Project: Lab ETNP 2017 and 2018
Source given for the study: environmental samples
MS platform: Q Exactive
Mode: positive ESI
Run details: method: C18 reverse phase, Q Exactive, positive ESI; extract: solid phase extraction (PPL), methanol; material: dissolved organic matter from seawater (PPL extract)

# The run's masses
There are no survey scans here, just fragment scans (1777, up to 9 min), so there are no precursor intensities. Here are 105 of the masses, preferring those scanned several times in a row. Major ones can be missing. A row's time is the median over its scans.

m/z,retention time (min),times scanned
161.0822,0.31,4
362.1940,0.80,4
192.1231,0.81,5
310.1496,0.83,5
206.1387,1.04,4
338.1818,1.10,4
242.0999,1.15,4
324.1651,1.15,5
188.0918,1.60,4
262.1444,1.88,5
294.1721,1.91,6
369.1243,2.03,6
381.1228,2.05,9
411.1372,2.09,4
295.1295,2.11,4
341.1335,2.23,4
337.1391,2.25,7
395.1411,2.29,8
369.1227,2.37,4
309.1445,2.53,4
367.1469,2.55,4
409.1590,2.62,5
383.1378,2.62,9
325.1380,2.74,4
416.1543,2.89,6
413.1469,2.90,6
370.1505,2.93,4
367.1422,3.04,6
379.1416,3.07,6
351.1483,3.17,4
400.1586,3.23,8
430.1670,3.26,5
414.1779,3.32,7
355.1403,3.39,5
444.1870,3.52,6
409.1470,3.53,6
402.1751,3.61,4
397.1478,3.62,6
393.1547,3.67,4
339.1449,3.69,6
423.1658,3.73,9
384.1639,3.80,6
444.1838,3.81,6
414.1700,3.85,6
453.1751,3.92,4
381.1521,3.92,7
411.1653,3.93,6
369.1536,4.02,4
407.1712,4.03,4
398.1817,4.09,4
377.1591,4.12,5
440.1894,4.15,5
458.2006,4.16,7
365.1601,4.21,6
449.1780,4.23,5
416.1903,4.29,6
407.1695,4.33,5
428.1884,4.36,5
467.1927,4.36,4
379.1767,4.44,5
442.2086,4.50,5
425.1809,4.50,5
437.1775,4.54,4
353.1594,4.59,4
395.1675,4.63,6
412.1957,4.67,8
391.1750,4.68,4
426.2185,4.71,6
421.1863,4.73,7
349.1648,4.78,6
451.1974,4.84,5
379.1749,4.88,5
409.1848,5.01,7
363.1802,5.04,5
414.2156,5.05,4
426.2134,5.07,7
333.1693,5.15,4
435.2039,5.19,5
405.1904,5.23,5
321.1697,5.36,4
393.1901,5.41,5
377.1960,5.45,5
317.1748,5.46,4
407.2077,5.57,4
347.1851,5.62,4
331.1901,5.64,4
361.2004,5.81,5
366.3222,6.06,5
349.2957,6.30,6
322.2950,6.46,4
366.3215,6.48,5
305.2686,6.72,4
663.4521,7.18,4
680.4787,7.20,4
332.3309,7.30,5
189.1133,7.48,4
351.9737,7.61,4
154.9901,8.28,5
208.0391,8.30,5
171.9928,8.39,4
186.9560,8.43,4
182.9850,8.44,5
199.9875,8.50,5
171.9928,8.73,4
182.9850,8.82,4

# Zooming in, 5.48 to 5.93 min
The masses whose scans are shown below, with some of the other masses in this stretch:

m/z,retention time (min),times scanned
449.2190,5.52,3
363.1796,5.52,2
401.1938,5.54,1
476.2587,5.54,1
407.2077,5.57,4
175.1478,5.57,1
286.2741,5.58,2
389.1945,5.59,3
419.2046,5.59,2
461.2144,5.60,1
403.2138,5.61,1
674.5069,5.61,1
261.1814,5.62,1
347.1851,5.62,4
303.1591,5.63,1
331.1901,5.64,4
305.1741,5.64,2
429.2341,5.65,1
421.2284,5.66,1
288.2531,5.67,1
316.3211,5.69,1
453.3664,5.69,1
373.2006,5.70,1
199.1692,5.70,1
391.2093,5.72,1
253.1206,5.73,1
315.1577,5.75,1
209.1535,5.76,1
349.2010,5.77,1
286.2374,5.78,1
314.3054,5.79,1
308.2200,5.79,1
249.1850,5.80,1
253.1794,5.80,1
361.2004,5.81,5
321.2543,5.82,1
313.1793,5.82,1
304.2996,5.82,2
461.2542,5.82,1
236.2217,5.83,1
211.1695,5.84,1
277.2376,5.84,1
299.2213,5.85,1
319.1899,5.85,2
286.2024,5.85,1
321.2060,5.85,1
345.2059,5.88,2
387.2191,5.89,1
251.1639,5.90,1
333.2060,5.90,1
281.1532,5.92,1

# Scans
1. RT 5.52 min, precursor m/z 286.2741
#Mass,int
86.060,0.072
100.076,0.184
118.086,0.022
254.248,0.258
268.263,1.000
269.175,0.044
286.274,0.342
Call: Fragment formulas: 268.263 C17H34NO+, 254.248 C16H32NO+. C17H36NO2+; most likely C17H35NO2 as [M+H]+. No structure assigned. Confidence 0.87.

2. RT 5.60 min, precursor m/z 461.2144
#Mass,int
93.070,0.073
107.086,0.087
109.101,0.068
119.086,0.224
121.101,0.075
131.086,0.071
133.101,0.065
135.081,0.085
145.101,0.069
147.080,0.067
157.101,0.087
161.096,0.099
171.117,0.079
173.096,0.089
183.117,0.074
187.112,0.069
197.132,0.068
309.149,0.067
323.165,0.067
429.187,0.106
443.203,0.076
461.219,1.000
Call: Neutral losses: CH4O to 429.187. Formula candidates: C23H34NaO8+, score 0.64; C20H33N2O10+, score 0.11. Top candidate: [M+Na]+ of C23H34O8. Under C23H34NaO8+: assigned product ions: 429.187 C22H30NaO7+, 161.096 C11H13O+, 119.086 C9H11+. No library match.

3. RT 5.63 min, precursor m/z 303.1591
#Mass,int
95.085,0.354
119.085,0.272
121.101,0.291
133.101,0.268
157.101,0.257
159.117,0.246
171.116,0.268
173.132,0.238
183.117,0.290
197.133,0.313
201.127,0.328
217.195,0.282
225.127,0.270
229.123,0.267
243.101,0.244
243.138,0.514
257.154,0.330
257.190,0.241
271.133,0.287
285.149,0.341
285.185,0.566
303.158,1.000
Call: Neutral losses: H2O to 285.149, CH4O to 271.133, CH2O2 to 257.154, C2H4O2 to 243.138. Fragment formulas: 285.149 C18H21O3+, 257.154 C17H21O2+, 243.138 C16H19O2+, 201.127 C14H17O+, 197.133 C15H17+, 95.085 C7H11+. Composition C18H23O4+; not identified further. Confidence 1.00.

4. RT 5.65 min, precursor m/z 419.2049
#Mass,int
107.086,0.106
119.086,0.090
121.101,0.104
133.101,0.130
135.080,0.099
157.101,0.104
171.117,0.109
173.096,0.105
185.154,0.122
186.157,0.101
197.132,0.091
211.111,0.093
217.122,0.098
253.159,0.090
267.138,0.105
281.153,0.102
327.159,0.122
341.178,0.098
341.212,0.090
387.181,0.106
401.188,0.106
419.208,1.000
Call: Ion formula probably C23H31O7+. A better scan would help confirm this. Confidence 0.88.

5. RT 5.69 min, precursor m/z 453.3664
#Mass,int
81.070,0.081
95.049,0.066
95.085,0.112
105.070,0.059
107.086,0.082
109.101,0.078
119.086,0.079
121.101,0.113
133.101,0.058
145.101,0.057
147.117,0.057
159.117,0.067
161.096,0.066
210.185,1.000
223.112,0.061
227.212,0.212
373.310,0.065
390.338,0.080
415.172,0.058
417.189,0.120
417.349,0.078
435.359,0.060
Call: Ion formula probably C26H49N2O4+. A better scan would help confirm this. Confidence 0.74.

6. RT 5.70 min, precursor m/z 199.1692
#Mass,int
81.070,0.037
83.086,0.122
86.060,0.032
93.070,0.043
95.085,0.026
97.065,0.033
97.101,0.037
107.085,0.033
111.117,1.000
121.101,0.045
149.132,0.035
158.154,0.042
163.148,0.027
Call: Fragments: 121.101 C9H13+, 111.117 C8H15+, 93.070 C7H9+, 83.086 C6H11+. Composition C12H23O2+; not identified further. Confidence 1.00.

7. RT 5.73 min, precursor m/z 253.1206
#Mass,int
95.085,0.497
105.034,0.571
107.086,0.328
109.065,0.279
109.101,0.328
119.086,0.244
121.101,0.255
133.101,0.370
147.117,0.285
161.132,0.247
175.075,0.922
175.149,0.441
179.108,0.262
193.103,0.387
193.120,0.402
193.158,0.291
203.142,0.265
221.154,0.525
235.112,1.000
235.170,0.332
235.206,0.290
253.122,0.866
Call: Fragments with one fitting formula: 133.101 C10H13+, 109.101 C8H13+, 109.065 C7H9O+, 107.086 C8H11+, 95.085 C7H11+. No confident formula. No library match.

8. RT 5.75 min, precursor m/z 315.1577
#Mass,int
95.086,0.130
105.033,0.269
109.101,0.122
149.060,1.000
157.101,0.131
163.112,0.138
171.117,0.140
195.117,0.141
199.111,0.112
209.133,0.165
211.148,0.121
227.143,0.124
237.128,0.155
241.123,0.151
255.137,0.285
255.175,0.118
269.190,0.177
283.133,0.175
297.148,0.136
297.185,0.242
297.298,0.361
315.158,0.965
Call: Composition C17H24NaO4+; not identified further. Another ion of the same compound would help confirm this. Confidence 0.93.

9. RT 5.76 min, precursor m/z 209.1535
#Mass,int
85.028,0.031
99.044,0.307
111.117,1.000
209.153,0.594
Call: Fragment formulas: 111.117 C8H15+, 99.044 C5H7O2+. Composition C13H21O2+; not identified further. Confidence 1.00.

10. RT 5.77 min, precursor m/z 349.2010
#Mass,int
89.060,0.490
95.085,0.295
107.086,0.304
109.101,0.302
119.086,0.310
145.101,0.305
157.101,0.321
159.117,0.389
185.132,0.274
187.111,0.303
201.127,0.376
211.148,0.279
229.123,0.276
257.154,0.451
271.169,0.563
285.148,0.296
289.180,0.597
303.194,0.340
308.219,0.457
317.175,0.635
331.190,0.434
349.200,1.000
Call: Fragment formulas: 317.175 C19H25O4+, 289.180 C18H25O3+. Composition C20H29O5+; not identified further. Confidence 1.00.

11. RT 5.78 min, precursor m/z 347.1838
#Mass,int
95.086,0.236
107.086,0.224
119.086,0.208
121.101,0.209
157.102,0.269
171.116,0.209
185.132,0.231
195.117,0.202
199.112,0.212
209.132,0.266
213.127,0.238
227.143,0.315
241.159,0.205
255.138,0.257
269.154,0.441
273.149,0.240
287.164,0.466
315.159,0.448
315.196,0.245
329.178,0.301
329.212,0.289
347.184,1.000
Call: Peaks explained: 315.159 C19H23O4+, 287.164 C18H23O3+. Composition C20H27O5+; not identified further. Confidence 1.00.

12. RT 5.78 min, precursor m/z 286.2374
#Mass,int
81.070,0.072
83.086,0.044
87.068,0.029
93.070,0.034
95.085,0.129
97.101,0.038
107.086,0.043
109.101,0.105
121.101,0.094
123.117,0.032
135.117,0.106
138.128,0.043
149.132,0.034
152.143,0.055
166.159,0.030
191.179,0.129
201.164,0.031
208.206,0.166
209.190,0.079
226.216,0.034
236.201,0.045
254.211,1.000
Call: C16H32NO3+; most likely C16H31NO3 as [M+H]+. No structure assigned. Confidence 0.99.

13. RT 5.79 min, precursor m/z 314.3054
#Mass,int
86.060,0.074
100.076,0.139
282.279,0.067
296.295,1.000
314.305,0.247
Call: Peaks explained: 296.295 C19H38NO+, 282.279 C18H36NO+, 100.076 C5H10NO+, 86.060 C4H8NO+. C19H40NO2+; most likely C19H39NO2 as [M+H]+. No structure assigned. Confidence 0.90.

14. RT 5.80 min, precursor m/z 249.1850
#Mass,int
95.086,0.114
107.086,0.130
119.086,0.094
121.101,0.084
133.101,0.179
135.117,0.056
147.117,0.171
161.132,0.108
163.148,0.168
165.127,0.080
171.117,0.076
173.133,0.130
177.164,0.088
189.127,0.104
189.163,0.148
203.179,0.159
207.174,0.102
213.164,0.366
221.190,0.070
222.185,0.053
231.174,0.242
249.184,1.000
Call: Assigned product ions: 231.174 C16H23O+, 213.164 C16H21+, 133.101 C10H13+. Composition C16H25O2+; not identified further. May be an in-source fragment. Confidence 1.00.

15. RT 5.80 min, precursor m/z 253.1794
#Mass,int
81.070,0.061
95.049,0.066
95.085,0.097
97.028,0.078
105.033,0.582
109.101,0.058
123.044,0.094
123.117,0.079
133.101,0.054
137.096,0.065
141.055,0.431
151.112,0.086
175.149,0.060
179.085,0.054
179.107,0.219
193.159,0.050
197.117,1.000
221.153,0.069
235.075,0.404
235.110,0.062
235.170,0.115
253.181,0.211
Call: Fragment formulas: 197.117 C11H17O3+, 179.107 C11H15O2+, 141.055 C7H9O3+, 105.033 C7H5O+. Composition C15H25O3+; not identified further. Confidence 0.99.

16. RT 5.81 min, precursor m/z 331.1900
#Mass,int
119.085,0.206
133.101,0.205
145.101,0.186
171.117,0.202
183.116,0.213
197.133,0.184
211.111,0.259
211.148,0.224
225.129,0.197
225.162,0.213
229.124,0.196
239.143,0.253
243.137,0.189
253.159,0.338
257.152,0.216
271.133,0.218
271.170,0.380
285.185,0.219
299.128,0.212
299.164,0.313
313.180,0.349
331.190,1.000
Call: Peaks explained: 313.180 C20H25O3+, 271.170 C18H23O2+, 253.159 C18H21O+. Composition C20H27O4+; not identified further. Confidence 1.00.

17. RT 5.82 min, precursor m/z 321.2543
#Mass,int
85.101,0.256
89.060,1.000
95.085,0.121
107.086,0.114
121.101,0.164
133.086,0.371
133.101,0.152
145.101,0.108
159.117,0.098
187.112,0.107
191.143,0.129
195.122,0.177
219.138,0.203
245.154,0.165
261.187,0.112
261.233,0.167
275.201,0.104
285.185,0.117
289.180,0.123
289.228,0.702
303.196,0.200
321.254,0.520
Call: Neutral losses: CH4O to 289.228, C2H4O2 to 261.233. C19H33N2O2+; most likely C19H32N2O2 as [M+H]+. No structure assigned. A better scan would help confirm this. Confidence 0.71.

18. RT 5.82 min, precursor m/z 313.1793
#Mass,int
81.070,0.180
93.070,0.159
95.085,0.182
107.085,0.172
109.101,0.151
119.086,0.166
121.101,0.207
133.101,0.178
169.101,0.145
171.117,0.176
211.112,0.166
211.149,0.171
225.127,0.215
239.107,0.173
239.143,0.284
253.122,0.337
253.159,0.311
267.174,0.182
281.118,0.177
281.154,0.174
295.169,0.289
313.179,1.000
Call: Assigned product ions: 295.169 C20H23O2+, 253.159 C18H21O+, 253.122 C17H17O2+. Composition C20H25O3+; not identified further. Confidence 0.99.

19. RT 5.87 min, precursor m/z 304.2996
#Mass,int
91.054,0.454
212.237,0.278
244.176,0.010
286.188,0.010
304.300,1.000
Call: Assigned ions: 212.237 C14H30N+, 91.054 C7H7+. Composition C21H38N+; not identified further. Confidence 1.00. Likely class: Benzene and substituted derivatives.

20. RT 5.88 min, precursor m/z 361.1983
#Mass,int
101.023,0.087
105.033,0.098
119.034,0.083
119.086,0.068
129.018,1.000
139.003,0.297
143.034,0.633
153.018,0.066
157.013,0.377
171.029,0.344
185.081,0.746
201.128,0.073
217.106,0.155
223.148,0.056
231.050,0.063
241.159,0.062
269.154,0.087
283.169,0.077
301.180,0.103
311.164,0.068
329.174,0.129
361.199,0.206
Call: Fragments with one fitting formula: 171.029 C7H7O5+, 157.013 C6H5O5+, 143.034 C6H7O4+, 129.018 C5H5O4+, 101.023 C4H5O3+. Formula candidates: C19H30NaO5+, score 0.21. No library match.

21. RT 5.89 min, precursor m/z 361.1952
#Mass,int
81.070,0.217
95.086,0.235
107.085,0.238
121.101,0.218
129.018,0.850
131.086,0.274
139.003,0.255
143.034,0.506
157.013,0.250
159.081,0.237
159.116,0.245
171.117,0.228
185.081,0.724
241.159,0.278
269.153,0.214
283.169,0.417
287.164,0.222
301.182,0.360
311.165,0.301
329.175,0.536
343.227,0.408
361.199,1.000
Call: Fragments with one fitting formula: 159.116 C12H15+, 157.013 C6H5O5+, 143.034 C6H7O4+, 131.086 C10H11+, 129.018 C5H5O4+. No confident formula. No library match.

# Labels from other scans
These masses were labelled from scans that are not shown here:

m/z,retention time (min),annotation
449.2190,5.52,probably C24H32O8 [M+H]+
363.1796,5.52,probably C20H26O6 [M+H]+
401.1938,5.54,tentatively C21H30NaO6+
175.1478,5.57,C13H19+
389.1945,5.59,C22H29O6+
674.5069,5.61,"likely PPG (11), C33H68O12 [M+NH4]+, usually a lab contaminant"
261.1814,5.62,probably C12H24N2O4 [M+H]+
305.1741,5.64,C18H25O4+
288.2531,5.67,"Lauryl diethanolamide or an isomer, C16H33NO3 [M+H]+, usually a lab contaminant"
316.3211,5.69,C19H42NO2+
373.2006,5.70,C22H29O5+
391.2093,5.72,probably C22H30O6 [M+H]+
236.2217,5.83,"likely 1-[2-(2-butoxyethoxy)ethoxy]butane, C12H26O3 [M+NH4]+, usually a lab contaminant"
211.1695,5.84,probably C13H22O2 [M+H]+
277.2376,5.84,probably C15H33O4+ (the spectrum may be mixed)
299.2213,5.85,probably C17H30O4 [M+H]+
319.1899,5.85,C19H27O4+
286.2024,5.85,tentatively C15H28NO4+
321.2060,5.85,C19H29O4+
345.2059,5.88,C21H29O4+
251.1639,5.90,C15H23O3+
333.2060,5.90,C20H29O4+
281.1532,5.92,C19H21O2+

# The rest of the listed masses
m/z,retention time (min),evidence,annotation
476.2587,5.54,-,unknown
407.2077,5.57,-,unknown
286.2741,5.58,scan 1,probably C17H35NO2 [M+H]+
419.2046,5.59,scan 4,tentatively C23H31O7+
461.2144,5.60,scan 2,unknown
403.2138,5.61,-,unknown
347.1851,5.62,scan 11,C20H27O5+
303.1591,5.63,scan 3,C18H23O4+
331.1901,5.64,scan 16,C20H27O4+
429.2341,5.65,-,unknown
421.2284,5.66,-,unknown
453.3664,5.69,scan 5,tentatively C26H49N2O4+
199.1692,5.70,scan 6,C12H23O2+
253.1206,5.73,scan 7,unknown
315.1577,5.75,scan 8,probably C17H24NaO4+
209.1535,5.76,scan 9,C13H21O2+
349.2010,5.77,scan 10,C20H29O5+
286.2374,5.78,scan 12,probably C16H31NO3 [M+H]+
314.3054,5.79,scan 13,probably C19H39NO2 [M+H]+
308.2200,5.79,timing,probably [M+Na]+ of the molecule that gives 286.2374 (C16H31NO3)
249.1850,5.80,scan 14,C16H25O2+
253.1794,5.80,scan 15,C15H25O3+
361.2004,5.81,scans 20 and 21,unknown
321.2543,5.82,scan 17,probably C19H32N2O2 [M+H]+
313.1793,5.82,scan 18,C20H25O3+
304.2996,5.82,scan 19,C21H38N+
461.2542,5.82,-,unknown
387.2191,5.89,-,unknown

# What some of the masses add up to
- At 5.78 min, 2 masses probably come from one molecule, C16H31NO3: 286.2374 [M+H]+ and 308.2200 [M+Na]+.